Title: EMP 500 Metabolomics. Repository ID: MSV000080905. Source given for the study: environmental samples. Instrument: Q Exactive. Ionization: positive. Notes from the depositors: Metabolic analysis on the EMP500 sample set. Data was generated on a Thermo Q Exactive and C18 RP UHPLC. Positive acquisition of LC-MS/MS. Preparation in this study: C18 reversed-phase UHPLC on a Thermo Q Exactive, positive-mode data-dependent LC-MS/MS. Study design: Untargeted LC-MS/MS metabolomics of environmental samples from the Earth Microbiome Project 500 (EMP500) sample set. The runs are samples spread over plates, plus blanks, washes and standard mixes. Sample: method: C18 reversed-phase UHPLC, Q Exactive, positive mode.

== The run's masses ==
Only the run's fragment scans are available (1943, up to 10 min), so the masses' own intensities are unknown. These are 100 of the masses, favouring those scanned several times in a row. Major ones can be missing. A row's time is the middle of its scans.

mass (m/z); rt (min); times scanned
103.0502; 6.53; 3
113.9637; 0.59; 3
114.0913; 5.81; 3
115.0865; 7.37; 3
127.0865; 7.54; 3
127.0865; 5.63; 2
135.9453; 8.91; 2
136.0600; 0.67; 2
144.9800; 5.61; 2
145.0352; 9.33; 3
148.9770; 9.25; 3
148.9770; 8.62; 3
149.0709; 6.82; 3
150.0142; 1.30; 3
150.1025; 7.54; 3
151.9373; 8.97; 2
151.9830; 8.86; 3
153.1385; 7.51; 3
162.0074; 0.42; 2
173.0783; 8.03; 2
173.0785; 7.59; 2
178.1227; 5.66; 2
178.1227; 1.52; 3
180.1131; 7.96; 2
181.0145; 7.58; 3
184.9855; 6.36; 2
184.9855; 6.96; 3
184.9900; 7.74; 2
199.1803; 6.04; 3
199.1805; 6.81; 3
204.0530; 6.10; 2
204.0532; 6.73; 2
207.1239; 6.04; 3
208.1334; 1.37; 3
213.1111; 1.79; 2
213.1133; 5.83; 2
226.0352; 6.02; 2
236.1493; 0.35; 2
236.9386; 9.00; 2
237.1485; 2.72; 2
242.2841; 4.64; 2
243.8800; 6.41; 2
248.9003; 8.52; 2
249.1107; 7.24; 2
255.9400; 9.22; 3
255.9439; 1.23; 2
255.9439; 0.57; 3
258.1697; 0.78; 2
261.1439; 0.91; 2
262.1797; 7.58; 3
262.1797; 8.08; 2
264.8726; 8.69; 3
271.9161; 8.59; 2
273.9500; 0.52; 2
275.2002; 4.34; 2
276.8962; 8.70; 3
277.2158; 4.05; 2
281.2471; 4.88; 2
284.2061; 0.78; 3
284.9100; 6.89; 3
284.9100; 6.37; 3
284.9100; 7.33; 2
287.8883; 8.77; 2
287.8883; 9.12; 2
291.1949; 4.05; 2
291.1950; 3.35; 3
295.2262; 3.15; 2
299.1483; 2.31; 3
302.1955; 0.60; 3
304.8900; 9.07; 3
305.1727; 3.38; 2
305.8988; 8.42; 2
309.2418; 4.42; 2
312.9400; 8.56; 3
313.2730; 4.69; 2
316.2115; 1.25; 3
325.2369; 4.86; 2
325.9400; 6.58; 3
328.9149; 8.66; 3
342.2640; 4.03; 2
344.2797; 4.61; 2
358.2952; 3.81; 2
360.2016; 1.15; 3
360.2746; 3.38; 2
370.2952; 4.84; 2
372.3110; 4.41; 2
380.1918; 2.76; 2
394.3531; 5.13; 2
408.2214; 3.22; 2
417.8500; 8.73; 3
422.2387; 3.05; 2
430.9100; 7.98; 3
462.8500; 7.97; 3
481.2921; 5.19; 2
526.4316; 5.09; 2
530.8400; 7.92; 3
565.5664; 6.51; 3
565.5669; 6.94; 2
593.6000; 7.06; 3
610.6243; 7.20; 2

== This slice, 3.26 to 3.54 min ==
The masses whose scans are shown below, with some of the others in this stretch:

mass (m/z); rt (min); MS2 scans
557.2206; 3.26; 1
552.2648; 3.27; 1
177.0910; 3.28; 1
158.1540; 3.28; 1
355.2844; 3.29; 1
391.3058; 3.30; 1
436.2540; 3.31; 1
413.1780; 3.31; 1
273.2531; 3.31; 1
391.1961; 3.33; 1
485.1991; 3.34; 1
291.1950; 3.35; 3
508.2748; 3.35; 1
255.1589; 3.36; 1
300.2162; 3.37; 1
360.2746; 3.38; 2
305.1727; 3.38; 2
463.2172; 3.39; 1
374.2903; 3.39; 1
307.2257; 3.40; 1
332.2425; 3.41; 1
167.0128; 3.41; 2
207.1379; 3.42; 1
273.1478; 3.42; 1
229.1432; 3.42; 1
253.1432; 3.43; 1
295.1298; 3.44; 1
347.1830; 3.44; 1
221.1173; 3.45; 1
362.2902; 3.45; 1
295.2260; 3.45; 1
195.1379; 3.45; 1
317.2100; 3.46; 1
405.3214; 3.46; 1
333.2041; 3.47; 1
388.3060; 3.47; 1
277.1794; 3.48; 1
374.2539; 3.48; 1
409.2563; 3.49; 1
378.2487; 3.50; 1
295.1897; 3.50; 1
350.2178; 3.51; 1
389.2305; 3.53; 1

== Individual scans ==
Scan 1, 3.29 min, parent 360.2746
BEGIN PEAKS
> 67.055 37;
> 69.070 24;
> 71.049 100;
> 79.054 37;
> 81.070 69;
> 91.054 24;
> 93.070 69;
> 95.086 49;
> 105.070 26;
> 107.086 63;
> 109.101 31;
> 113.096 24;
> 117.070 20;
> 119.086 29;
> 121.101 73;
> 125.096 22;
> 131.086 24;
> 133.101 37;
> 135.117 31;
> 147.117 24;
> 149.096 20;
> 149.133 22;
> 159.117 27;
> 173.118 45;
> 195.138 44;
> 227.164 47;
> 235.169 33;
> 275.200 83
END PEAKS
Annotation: Likely formula C19H34O5 ([M+NH4]+, ion C19H38NO5+).
Fragment ions:
- m/z 275.200 C18H27O2+
- m/z 227.164 C13H23O3+
- m/z 195.138 C12H19O2+
- m/z 173.118 C9H17O3+
- m/z 159.117 C12H15+
- m/z 149.133 C11H17+
- m/z 149.096 C10H13O+
- m/z 147.117 C11H15+
- m/z 135.117 C10H15+
- m/z 133.101 C10H13+
- m/z 131.086 C10H11+
- m/z 125.096 C8H13O+
- m/z 121.101 C9H13+
- m/z 119.086 C9H11+
- m/z 117.070 C9H9+
- m/z 113.096 C7H13O+
- m/z 109.101 C8H13+
- m/z 107.086 C8H11+
- m/z 105.070 C8H9+
- m/z 95.086 C7H11+
- m/z 93.070 C7H9+
- m/z 91.054 C7H7+
- m/z 81.070 C6H9+
- m/z 79.054 C6H7+
- m/z 71.049 C4H7O+
- m/z 69.070 C5H9+
- m/z 67.055 C5H7+

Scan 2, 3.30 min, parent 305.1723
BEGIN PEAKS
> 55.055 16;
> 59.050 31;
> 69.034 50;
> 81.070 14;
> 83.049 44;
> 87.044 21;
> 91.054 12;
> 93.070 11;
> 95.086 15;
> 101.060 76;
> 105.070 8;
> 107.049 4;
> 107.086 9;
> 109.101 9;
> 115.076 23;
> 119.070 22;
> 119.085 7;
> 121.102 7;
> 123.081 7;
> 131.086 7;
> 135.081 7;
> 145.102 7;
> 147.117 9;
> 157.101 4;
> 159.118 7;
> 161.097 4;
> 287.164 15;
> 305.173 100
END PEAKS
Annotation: Best ion formula, uncertain: C16H26NaO4+. A better scan would help confirm this.
Fragment ions:
- m/z 305.173 precursor
- m/z 161.097 C11H13O+
- m/z 159.118 C12H15+
- m/z 157.101 C12H13+
- m/z 147.117 C11H15+
- m/z 145.102 C11H13+
- m/z 135.081 C9H11O+
- m/z 131.086 C10H11+
- m/z 123.081 C8H11O+
- m/z 121.102 C9H13+
- m/z 119.085 C9H11+
- m/z 119.070 C5H11O3+
- m/z 115.076 C6H11O2+
- m/z 109.101 C8H13+
- m/z 107.086 C8H11+
- m/z 107.049 C7H7O+
- m/z 105.070 C8H9+
- m/z 101.060 C5H9O2+
- m/z 95.086 C7H11+
- m/z 93.070 C7H9+
- m/z 91.054 C7H7+
- m/z 87.044 C4H7O2+
- m/z 83.049 C5H7O+
- m/z 81.070 C6H9+
- m/z 69.034 C4H5O+
- m/z 59.050 C3H7O+
- m/z 55.055 C4H7+

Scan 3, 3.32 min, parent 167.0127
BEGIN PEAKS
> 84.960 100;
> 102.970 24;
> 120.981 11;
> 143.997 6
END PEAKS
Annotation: Likely inorganic or metal-containing ion.

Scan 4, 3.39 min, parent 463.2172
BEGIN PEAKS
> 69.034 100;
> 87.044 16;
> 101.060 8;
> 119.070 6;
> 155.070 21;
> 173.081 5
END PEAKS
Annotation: Composition C21H35O11+; not identified further.
Fragment ions:
- m/z 173.081 C8H13O4+
- m/z 155.070 C8H11O3+
- m/z 119.070 C5H11O3+
- m/z 101.060 C5H9O2+
- m/z 87.044 C4H7O2+
- m/z 69.034 C4H5O+

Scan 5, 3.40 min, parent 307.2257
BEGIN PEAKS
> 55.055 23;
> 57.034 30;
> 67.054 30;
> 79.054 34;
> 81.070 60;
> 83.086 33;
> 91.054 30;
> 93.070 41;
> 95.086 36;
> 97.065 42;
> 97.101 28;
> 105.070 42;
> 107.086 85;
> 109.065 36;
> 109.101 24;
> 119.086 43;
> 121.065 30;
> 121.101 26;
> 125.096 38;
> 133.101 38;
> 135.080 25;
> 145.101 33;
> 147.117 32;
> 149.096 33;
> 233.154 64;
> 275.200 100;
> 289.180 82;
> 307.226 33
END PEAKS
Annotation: Appears at about the same time as scan 1, and together they fit one molecule, C19H34O5, as [M+NH4]+ there and [M+H-2H2O]+ here. That would make the ion C19H31O3+.
Fragment ions:
- m/z 307.226 precursor
- m/z 275.200 C18H27O2+ loss of CH4O
- m/z 233.154 C15H21O2+ loss of C4H10O
- m/z 149.096 C10H13O+
- m/z 147.117 C11H15+
- m/z 145.101 C11H13+
- m/z 135.080 C9H11O+
- m/z 133.101 C10H13+
- m/z 125.096 C8H13O+
- m/z 121.101 C9H13+
- m/z 121.065 C8H9O+
- m/z 119.086 C9H11+
- m/z 109.101 C8H13+
- m/z 109.065 C7H9O+
- m/z 107.086 C8H11+
- m/z 105.070 C8H9+
- m/z 97.101 C7H13+
- m/z 97.065 C6H9O+
- m/z 95.086 C7H11+
- m/z 93.070 C7H9+
- m/z 91.054 C7H7+
- m/z 83.086 C6H11+
- m/z 81.070 C6H9+
- m/z 79.054 C6H7+
- m/z 67.054 C5H7+
- m/z 57.034 C3H5O+
- m/z 55.055 C4H7+
Chance of each structure for C19H30O3 [M+H]+:
- CCC=CCC1C(=O)C=CC1CCCCCCCC(=O)OC (0.10)
- not listed (0.90)

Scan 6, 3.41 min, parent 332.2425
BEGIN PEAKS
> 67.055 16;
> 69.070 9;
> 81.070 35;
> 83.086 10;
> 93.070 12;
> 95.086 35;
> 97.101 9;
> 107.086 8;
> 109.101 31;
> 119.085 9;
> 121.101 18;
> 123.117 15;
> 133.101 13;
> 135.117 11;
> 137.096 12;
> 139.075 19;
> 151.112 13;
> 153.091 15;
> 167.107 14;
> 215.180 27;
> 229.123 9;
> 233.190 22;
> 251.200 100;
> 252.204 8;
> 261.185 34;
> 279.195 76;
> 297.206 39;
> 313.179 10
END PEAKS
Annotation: Likely formula C17H30O5 ([M+NH4]+, ion C17H34NO5+).
Fragment ions:
- m/z 297.206 C17H29O4+ loss of H2O + NH3
- m/z 279.195 C17H27O3+ loss of 2 H2O + NH3
- m/z 261.185 C17H25O2+
- m/z 251.200 C16H27O2+
- m/z 233.190 C16H25O+
- m/z 215.180 C16H23+
- m/z 167.107 C10H15O2+
- m/z 153.091 C9H13O2+
- m/z 151.112 C10H15O+
- m/z 139.075 C8H11O2+
- m/z 137.096 C9H13O+
- m/z 135.117 C10H15+
- m/z 133.101 C10H13+
- m/z 123.117 C9H15+
- m/z 121.101 C9H13+
- m/z 119.085 C9H11+
- m/z 109.101 C8H13+
- m/z 107.086 C8H11+
- m/z 97.101 C7H13+
- m/z 95.086 C7H11+
- m/z 93.070 C7H9+
- m/z 83.086 C6H11+
- m/z 81.070 C6H9+
- m/z 69.070 C5H9+
- m/z 67.055 C5H7+

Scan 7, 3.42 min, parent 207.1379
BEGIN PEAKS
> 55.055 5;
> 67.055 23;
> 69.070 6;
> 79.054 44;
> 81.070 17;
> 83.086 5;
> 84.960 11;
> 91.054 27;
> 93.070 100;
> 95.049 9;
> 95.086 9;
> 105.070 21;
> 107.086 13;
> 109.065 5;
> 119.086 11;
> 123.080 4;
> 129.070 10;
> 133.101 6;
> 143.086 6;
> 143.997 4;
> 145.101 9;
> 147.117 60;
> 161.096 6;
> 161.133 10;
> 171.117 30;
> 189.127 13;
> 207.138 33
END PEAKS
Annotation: Composition C13H19O2+; not identified further.
Fragment ions:
- m/z 207.138 precursor
- m/z 189.127 C13H17O+ loss of H2O
- m/z 171.117 C13H15+ loss of 2 H2O
- m/z 161.133 C12H17+ loss of CH2O2
- m/z 161.096 C11H13O+ loss of C2H6O
- m/z 147.117 C11H15+ loss of C2H4O2
- m/z 145.101 C11H13+ loss of C2H6O2
- m/z 143.086 C11H11+
- m/z 133.101 C10H13+ loss of C3H6O2
- m/z 129.070 C10H9+
- m/z 123.080 C8H11O+ loss of C5H8O
- m/z 119.086 C9H11+ loss of C4H8O2
- m/z 109.065 C7H9O+ loss of C6H10O
- m/z 107.086 C8H11+
- m/z 105.070 C8H9+
- m/z 95.086 C7H11+
- m/z 95.049 C6H7O+
- m/z 93.070 C7H9+
- m/z 91.054 C7H7+
- m/z 83.086 C6H11+
- m/z 81.070 C6H9+
- m/z 79.054 C6H7+
- m/z 69.070 C5H9+
- m/z 67.055 C5H7+
- m/z 55.055 C4H7+

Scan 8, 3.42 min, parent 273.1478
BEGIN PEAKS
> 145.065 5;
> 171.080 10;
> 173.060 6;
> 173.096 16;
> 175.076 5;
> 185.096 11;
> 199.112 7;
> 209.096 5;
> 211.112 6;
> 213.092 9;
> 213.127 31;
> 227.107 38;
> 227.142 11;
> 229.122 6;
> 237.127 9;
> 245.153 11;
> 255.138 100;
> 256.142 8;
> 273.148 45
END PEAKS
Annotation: Composition C17H21O3+; not identified further.
Fragment ions:
- m/z 273.148 precursor
- m/z 255.138 C17H19O2+ loss of H2O
- m/z 245.153 C16H21O2+ loss of CO
- m/z 237.127 C17H17O+ loss of 2 H2O
- m/z 229.122 C15H17O2+ loss of C2H4O
- m/z 227.142 C16H19O+ loss of CH2O2
- m/z 227.107 C15H15O2+ loss of C2H6O
- m/z 213.127 C15H17O+ loss of C2H4O2
- m/z 213.092 C14H13O2+ loss of C3H8O
- m/z 211.112 C15H15O+ loss of C2H6O2
- m/z 209.096 C15H13O+
- m/z 199.112 C14H15O+ loss of C3H6O2
- m/z 185.096 C13H13O+ loss of C4H8O2
- m/z 175.076 C11H11O2+ loss of C6H10O
- m/z 173.096 C12H13O+
- m/z 173.060 C11H9O2+
- m/z 171.080 C12H11O+
- m/z 145.065 C10H9O+

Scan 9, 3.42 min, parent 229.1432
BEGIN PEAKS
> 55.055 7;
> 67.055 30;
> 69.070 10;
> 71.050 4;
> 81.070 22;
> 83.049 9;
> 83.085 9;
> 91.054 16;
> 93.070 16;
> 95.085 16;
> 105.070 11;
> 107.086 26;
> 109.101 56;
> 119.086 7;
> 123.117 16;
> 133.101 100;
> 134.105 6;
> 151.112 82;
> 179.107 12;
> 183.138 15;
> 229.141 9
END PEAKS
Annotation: Level 3: related to the [M+H]+ ion of 10-Methoxy-10-oxodecanoic acid, COC(=O)CCCCCCCCC(=O)O, with +C (+12.0000 Da). Likely C12H20O4, observed as [M+H]+. The formula is firmer than the structure.
Fragment ions:
- m/z 183.138 C11H19O2+ loss of CH2O2
- m/z 179.107 C11H15O2+
- m/z 151.112 C10H15O+ loss of C2H6O3
- m/z 133.101 C10H13+
- m/z 123.117 C9H15+
- m/z 119.086 C9H11+
- m/z 109.101 C8H13+
- m/z 107.086 C8H11+
- m/z 105.070 C8H9+
- m/z 95.085 C7H11+
- m/z 93.070 C7H9+
- m/z 91.054 C7H7+
- m/z 83.085 C6H11+
- m/z 83.049 C5H7O+
- m/z 81.070 C6H9+
- m/z 71.050 C4H7O+
- m/z 69.070 C5H9+
- m/z 67.055 C5H7+
- m/z 55.055 C4H7+

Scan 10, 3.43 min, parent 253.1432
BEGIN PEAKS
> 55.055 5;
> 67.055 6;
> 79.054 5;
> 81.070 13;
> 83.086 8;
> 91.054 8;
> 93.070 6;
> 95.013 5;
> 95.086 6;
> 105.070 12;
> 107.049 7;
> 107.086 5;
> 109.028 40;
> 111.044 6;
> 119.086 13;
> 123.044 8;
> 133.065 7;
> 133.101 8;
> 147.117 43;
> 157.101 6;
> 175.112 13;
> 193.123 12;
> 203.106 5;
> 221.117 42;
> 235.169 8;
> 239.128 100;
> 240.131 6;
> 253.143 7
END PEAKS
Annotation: Likely formula C14H20O4 ([M+H]+, ion C14H21O4+).
Fragment ions:
- m/z 253.143 precursor
- m/z 239.128 C13H19O4+ loss of CH2
- m/z 221.117 C13H17O3+ loss of CH4O
- m/z 203.106 C13H15O2+
- m/z 193.123 C12H17O2+ loss of C2H4O2
- m/z 175.112 C12H15O+ loss of C2H6O3
- m/z 157.101 C12H13+
- m/z 147.117 C11H15+
- m/z 133.101 C10H13+
- m/z 133.065 C9H9O+
- m/z 123.044 C7H7O2+
- m/z 119.086 C9H11+
- m/z 111.044 C6H7O2+
- m/z 109.028 C6H5O2+
- m/z 107.086 C8H11+
- m/z 107.049 C7H7O+
- m/z 105.070 C8H9+
- m/z 95.086 C7H11+
- m/z 95.013 C5H3O2+
- m/z 93.070 C7H9+
- m/z 91.054 C7H7+
- m/z 83.086 C6H11+
- m/z 81.070 C6H9+
- m/z 79.054 C6H7+
- m/z 67.055 C5H7+
- m/z 55.055 C4H7+
Chance of each structure for C14H20O4 [M+H]+:
- methyl 8-(5-formylfuran-2-yl)octanoate, COC(=O)CCCCCCCc1ccc(C=O)o1 (0.26)
- not listed (0.74)

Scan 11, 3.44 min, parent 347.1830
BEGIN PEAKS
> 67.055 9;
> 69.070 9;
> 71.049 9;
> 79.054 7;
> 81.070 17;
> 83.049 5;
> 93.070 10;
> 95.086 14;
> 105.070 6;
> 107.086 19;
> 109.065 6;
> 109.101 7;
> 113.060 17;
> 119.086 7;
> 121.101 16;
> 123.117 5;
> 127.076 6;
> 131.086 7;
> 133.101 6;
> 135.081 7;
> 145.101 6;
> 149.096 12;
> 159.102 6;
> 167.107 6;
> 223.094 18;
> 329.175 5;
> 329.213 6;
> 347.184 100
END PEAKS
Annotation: Best ion formula, uncertain: C18H28NaO5+.
Fragment ions:
- m/z 347.184 precursor
- m/z 223.094 C10H16NaO4+
- m/z 167.107 C10H15O2+
- m/z 159.102 C8H15O3+
- m/z 149.096 C10H13O+
- m/z 145.101 C11H13+
- m/z 135.081 C9H11O+
- m/z 133.101 C10H13+
- m/z 131.086 C10H11+
- m/z 127.076 C7H11O2+
- m/z 123.117 C9H15+
- m/z 121.101 C9H13+
- m/z 119.086 C9H11+
- m/z 113.060 C6H9O2+
- m/z 109.101 C8H13+
- m/z 109.065 C7H9O+
- m/z 107.086 C8H11+
- m/z 105.070 C8H9+
- m/z 95.086 C7H11+
- m/z 93.070 C7H9+
- m/z 83.049 C5H7O+
- m/z 81.070 C6H9+
- m/z 79.054 C6H7+
- m/z 71.049 C4H7O+
- m/z 69.070 C5H9+
- m/z 67.055 C5H7+

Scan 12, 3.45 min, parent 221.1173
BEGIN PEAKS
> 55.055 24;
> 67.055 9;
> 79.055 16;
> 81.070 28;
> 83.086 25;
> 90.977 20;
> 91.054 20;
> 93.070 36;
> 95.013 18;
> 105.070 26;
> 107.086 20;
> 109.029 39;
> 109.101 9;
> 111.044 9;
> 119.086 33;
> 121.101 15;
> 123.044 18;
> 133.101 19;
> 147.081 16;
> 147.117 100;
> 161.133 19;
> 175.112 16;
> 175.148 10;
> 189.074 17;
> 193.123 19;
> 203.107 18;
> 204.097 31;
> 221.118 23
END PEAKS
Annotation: Composition C13H17O3+; not identified further.
Fragment ions:
- m/z 221.118 precursor
- m/z 203.107 C13H15O2+ loss of H2O
- m/z 193.123 C12H17O2+ loss of CO
- m/z 175.112 C12H15O+ loss of CH2O2
- m/z 147.117 C11H15+ loss of C2H2O3
- m/z 147.081 C10H11O+ loss of C3H6O2
- m/z 133.101 C10H13+ loss of C3H4O3
- m/z 123.044 C7H7O2+ loss of C6H10O
- m/z 121.101 C9H13+
- m/z 119.086 C9H11+
- m/z 111.044 C6H7O2+
- m/z 109.101 C8H13+
- m/z 109.029 C6H5O2+
- m/z 107.086 C8H11+
- m/z 105.070 C8H9+
- m/z 95.013 C5H3O2+
- m/z 93.070 C7H9+
- m/z 91.054 C7H7+
- m/z 83.086 C6H11+
- m/z 81.070 C6H9+
- m/z 79.055 C6H7+
- m/z 67.055 C5H7+
- m/z 55.055 C4H7+

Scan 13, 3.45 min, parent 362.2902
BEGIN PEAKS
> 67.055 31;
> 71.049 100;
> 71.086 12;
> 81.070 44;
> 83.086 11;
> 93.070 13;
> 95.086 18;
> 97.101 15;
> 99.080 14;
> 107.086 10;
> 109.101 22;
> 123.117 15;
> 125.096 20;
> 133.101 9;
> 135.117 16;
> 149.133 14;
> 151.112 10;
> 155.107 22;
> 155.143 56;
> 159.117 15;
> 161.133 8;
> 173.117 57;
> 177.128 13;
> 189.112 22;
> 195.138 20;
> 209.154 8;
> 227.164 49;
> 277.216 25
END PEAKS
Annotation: A weak lead: FA 19:1;O3, C19H36O5, [M+NH4]+.
Fragment ions:
- m/z 277.216 C18H29O2+
- m/z 195.138 C12H19O2+
- m/z 189.112 C9H17O4+
- m/z 177.128 C12H17O+
- m/z 173.117 C9H17O3+
- m/z 161.133 C12H17+
- m/z 159.117 C12H15+
- m/z 155.143 C10H19O+
- m/z 155.107 C9H15O2+
- m/z 151.112 C10H15O+
- m/z 149.133 C11H17+
- m/z 135.117 C10H15+
- m/z 133.101 C10H13+
- m/z 125.096 C8H13O+
- m/z 123.117 C9H15+
- m/z 109.101 C8H13+
- m/z 107.086 C8H11+
- m/z 99.080 C6H11O+
- m/z 97.101 C7H13+
- m/z 95.086 C7H11+
- m/z 93.070 C7H9+
- m/z 83.086 C6H11+
- m/z 81.070 C6H9+
- m/z 71.086 C5H11+
- m/z 71.049 C4H7O+
- m/z 67.055 C5H7+

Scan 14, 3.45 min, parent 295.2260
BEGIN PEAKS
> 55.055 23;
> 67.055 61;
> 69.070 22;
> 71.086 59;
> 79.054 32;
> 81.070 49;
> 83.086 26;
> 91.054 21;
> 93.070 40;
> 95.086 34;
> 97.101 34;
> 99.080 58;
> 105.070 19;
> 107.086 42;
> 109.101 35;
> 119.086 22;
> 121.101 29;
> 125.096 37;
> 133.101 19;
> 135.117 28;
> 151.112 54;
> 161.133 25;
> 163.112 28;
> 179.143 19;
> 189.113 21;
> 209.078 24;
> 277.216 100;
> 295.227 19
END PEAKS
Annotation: A weak lead: FA 18:3;O, C18H30O3, [M+H]+.
Fragment ions:
- m/z 295.227 precursor
- m/z 277.216 C18H29O2+ loss of H2O
- m/z 179.143 C12H19O+
- m/z 163.112 C11H15O+
- m/z 161.133 C12H17+
- m/z 151.112 C10H15O+
- m/z 135.117 C10H15+
- m/z 133.101 C10H13+
- m/z 125.096 C8H13O+
- m/z 121.101 C9H13+
- m/z 119.086 C9H11+
- m/z 109.101 C8H13+
- m/z 107.086 C8H11+
- m/z 105.070 C8H9+
- m/z 99.080 C6H11O+
- m/z 97.101 C7H13+
- m/z 95.086 C7H11+
- m/z 93.070 C7H9+
- m/z 91.054 C7H7+
- m/z 83.086 C6H11+
- m/z 81.070 C6H9+
- m/z 79.054 C6H7+
- m/z 71.086 C5H11+
- m/z 69.070 C5H9+
- m/z 67.055 C5H7+
- m/z 55.055 C4H7+

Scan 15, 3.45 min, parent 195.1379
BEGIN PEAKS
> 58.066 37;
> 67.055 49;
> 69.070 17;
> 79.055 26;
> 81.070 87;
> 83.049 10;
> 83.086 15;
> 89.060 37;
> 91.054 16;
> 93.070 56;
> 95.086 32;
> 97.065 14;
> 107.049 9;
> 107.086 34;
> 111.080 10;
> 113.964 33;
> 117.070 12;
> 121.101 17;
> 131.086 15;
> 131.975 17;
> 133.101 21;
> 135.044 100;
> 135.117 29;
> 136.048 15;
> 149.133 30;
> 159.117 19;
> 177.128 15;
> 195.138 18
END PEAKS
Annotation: Composition C12H19O2+; not identified further.
Fragment ions:
- m/z 195.138 precursor
- m/z 177.128 C12H17O+ loss of H2O
- m/z 159.117 C12H15+ loss of 2 H2O
- m/z 149.133 C11H17+ loss of CH2O2
- m/z 135.117 C10H15+ loss of C2H4O2
- m/z 133.101 C10H13+ loss of C2H6O2
- m/z 131.086 C10H11+
- m/z 121.101 C9H13+ loss of C3H6O2
- m/z 117.070 C9H9+
- m/z 111.080 C7H11O+ loss of C5H8O
- m/z 107.086 C8H11+ loss of C4H8O2
- m/z 107.049 C7H7O+ loss of C5H12O
- m/z 97.065 C6H9O+ loss of C6H10O
- m/z 95.086 C7H11+
- m/z 93.070 C7H9+
- m/z 91.054 C7H7+
- m/z 83.086 C6H11+
- m/z 83.049 C5H7O+
- m/z 81.070 C6H9+
- m/z 79.055 C6H7+
- m/z 69.070 C5H9+
- m/z 67.055 C5H7+

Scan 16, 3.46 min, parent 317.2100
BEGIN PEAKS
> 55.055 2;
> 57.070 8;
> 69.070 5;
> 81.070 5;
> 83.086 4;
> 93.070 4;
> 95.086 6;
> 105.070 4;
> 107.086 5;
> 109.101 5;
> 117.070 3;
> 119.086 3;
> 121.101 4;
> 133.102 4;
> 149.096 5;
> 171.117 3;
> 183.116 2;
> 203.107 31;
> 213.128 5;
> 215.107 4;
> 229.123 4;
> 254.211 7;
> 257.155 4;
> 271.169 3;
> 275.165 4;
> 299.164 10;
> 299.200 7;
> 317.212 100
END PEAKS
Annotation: Likely formula C20H28O3 ([M+H]+, ion C20H29O3+).
Fragment ions:
- m/z 317.212 precursor
- m/z 299.200 C20H27O2+ loss of H2O
- m/z 275.165 C17H23O3+ loss of C3H6
- m/z 271.169 C18H23O2+ loss of C2H6O
- m/z 257.155 C17H21O2+ loss of C3H8O
- m/z 229.123 C15H17O2+ loss of C5H12O
- m/z 215.107 C14H15O2+
- m/z 213.128 C15H17O+
- m/z 203.107 C13H15O2+
- m/z 183.116 C14H15+
- m/z 171.117 C13H15+
- m/z 149.096 C10H13O+
- m/z 133.102 C10H13+
- m/z 121.101 C9H13+
- m/z 119.086 C9H11+
- m/z 117.070 C9H9+
- m/z 109.101 C8H13+
- m/z 107.086 C8H11+
- m/z 105.070 C8H9+
- m/z 95.086 C7H11+
- m/z 93.070 C7H9+
- m/z 83.086 C6H11+
- m/z 81.070 C6H9+
- m/z 69.070 C5H9+
- m/z 57.070 C4H9+
- m/z 55.055 C4H7+

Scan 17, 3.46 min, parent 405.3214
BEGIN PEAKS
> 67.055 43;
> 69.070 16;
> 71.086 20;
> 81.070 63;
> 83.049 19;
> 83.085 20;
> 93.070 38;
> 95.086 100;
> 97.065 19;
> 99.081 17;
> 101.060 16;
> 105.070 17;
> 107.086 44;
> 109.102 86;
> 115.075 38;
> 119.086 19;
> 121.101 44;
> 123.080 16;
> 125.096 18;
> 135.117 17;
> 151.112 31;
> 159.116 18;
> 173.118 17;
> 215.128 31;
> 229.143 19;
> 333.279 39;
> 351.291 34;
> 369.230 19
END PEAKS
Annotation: Likely formula C22H44O6 ([M+H]+, ion C22H45O6+). A better scan would help confirm this.
Fragment ions:
- m/z 351.291 C22H39O3+ loss of 3 H2O
- m/z 333.279 C22H37O2+
- m/z 215.128 C11H19O4+
- m/z 173.118 C9H17O3+
- m/z 159.116 C12H15+
- m/z 151.112 C10H15O+
- m/z 135.117 C10H15+
- m/z 125.096 C8H13O+
- m/z 123.080 C8H11O+
- m/z 121.101 C9H13+
- m/z 119.086 C9H11+
- m/z 115.075 C6H11O2+
- m/z 109.102 C8H13+
- m/z 107.086 C8H11+
- m/z 105.070 C8H9+
- m/z 101.060 C5H9O2+
- m/z 99.081 C6H11O+
- m/z 97.065 C6H9O+
- m/z 95.086 C7H11+
- m/z 93.070 C7H9+
- m/z 83.085 C6H11+
- m/z 83.049 C5H7O+
- m/z 81.070 C6H9+
- m/z 71.086 C5H11+
- m/z 69.070 C5H9+
- m/z 67.055 C5H7+
Chance of each structure for C22H44O6 [M+H]+:
- 3,5,10,14,15-pentahydroxy-12,16-dimethylicosan-2-one, CCCCC(C)C(O)C(O)CC(C)CC(O)CCCCC(O)CC(O)C(C)=O (0.09)
- 9,10,12,13-tetrahydroxydocosanoic acid, CCCCCCCCCC(O)C(O)CC(O)C(O)CCCCCCCC(=O)O (0.05)
- CCCCCCCC(O)C(O)CCC(O)C(O)CCCCCCCCC(=O)O (in silico) (0.04)
- not listed (0.82)

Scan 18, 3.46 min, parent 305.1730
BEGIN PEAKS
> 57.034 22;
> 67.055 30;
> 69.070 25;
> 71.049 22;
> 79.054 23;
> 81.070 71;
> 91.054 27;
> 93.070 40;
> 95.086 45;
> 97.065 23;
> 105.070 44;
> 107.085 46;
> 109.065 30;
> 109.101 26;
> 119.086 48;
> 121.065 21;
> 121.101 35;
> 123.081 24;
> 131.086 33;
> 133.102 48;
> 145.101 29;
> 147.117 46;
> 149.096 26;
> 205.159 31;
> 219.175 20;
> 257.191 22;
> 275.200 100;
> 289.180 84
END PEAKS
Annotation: Best ion formula, uncertain: C18H25O4+.
Fragment ions:
- m/z 219.175 C15H23O+ loss of C3H2O3
- m/z 205.159 C14H21O+
- m/z 149.096 C10H13O+
- m/z 147.117 C11H15+
- m/z 145.101 C11H13+
- m/z 133.102 C10H13+
- m/z 131.086 C10H11+
- m/z 123.081 C8H11O+
- m/z 121.101 C9H13+
- m/z 121.065 C8H9O+
- m/z 119.086 C9H11+
- m/z 109.101 C8H13+
- m/z 109.065 C7H9O+
- m/z 107.085 C8H11+
- m/z 105.070 C8H9+
- m/z 97.065 C6H9O+
- m/z 95.086 C7H11+
- m/z 93.070 C7H9+
- m/z 91.054 C7H7+
- m/z 81.070 C6H9+
- m/z 79.054 C6H7+
- m/z 71.049 C4H7O+
- m/z 69.070 C5H9+
- m/z 67.055 C5H7+
- m/z 57.034 C3H5O+

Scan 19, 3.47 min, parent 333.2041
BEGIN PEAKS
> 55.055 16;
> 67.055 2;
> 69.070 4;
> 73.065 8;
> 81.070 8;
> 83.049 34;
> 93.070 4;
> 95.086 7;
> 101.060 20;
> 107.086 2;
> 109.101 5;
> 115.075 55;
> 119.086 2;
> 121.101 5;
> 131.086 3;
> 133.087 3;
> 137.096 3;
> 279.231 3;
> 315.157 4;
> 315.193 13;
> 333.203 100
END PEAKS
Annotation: Candidate ion formulas, none certain: C20H29O4+, score 0.77; C18H30NaO4+, score 0.20. Assuming C20H29O4+: fragments: 137.096 C9H13O+, 131.086 C10H11+, 121.101 C9H13+, 119.086 C9H11+, 115.075 C6H11O2+, 109.101 C8H13+, 107.086 C8H11+, 101.060 C5H9O2+, 95.086 C7H11+, 93.070 C7H9+, 83.049 C5H7O+, 81.070 C6H9+, 73.065 C4H9O+, 69.070 C5H9+, 67.055 C5H7+, 55.055 C4H7+. Losses from the precursor: H2O to 315.193.

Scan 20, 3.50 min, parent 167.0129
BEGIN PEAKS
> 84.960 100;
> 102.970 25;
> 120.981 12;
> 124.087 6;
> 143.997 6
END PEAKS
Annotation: Likely inorganic or metal-containing ion.

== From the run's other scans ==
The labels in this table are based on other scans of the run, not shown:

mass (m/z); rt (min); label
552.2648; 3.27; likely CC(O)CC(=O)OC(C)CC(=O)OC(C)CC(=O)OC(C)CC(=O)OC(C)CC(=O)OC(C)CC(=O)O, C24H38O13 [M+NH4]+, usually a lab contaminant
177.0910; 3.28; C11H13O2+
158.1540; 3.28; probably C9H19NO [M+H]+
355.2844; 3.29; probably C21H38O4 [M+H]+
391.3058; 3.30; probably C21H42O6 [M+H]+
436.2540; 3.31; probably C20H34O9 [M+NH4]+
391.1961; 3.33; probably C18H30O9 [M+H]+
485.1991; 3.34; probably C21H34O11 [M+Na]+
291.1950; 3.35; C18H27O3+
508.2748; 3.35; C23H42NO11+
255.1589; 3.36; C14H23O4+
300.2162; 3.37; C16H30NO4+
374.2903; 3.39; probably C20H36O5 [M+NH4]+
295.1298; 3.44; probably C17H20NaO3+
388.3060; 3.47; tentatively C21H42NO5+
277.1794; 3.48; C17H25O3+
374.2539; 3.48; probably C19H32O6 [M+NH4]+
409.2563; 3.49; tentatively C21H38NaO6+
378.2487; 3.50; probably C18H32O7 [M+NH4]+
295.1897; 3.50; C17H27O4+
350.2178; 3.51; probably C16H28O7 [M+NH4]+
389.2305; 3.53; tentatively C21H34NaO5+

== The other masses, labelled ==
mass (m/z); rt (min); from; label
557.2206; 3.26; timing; probably [M+Na]+ of the molecule that gives 552.2648 (C24H38O13), usually a lab contaminant
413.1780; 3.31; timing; probably [M+Na]+ of the molecule that gives 391.1961 (C18H30O9)
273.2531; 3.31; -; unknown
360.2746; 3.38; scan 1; probably C19H34O5 [M+NH4]+
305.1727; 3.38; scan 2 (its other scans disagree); tentatively C16H26NaO4+
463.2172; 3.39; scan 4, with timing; probably [M+H]+ of the molecule that gives 485.1991 (C21H34O11)
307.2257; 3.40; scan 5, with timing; probably [M+H-2H2O]+ of the molecule that gives 360.2746 (C19H34O5)
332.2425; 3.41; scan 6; probably C17H30O5 [M+NH4]+
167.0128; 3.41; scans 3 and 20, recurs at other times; probably an inorganic or metal-containing ion (perhaps background, or a peak's tail)
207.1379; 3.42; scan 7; C13H19O2+
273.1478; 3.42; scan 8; C17H21O3+
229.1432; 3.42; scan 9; probably C12H20O4 [M+H]+
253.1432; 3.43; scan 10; probably C14H20O4 [M+H]+
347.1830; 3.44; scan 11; tentatively C18H28NaO5+
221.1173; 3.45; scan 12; C13H17O3+
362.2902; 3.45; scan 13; tentatively FA 19:1;O3, C19H36O5 [M+NH4]+
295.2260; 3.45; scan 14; tentatively FA 18:3;O, C18H30O3 [M+H]+
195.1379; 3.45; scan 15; C12H19O2+
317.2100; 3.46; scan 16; probably C20H28O3 [M+H]+
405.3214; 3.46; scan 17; probably C22H44O6 [M+H]+
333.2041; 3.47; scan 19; unknown

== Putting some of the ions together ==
- At 3.27 min, 2 masses probably come from one molecule, likely CC(O)CC(=O)OC(C)CC(=O)OC(C)CC(=O)OC(C)CC(=O)OC(C)CC(=O)OC(C)CC(=O)O (C24H38O13), usually a lab contaminant: 552.2648 [M+NH4]+ and 557.2206 [M+Na]+.
- At 3.33 min, 2 masses probably come from one molecule, C18H30O9: 391.1961 [M+H]+ and 413.1780 [M+Na]+.
- At 3.34 min, 2 masses probably come from one molecule, C21H34O11: 485.1991 [M+Na]+ and 463.2172 [M+H]+.
- At 3.38 min, 2 masses probably come from one molecule, C19H34O5: 360.2746 [M+NH4]+ and 307.2257 [M+H-2H2O]+.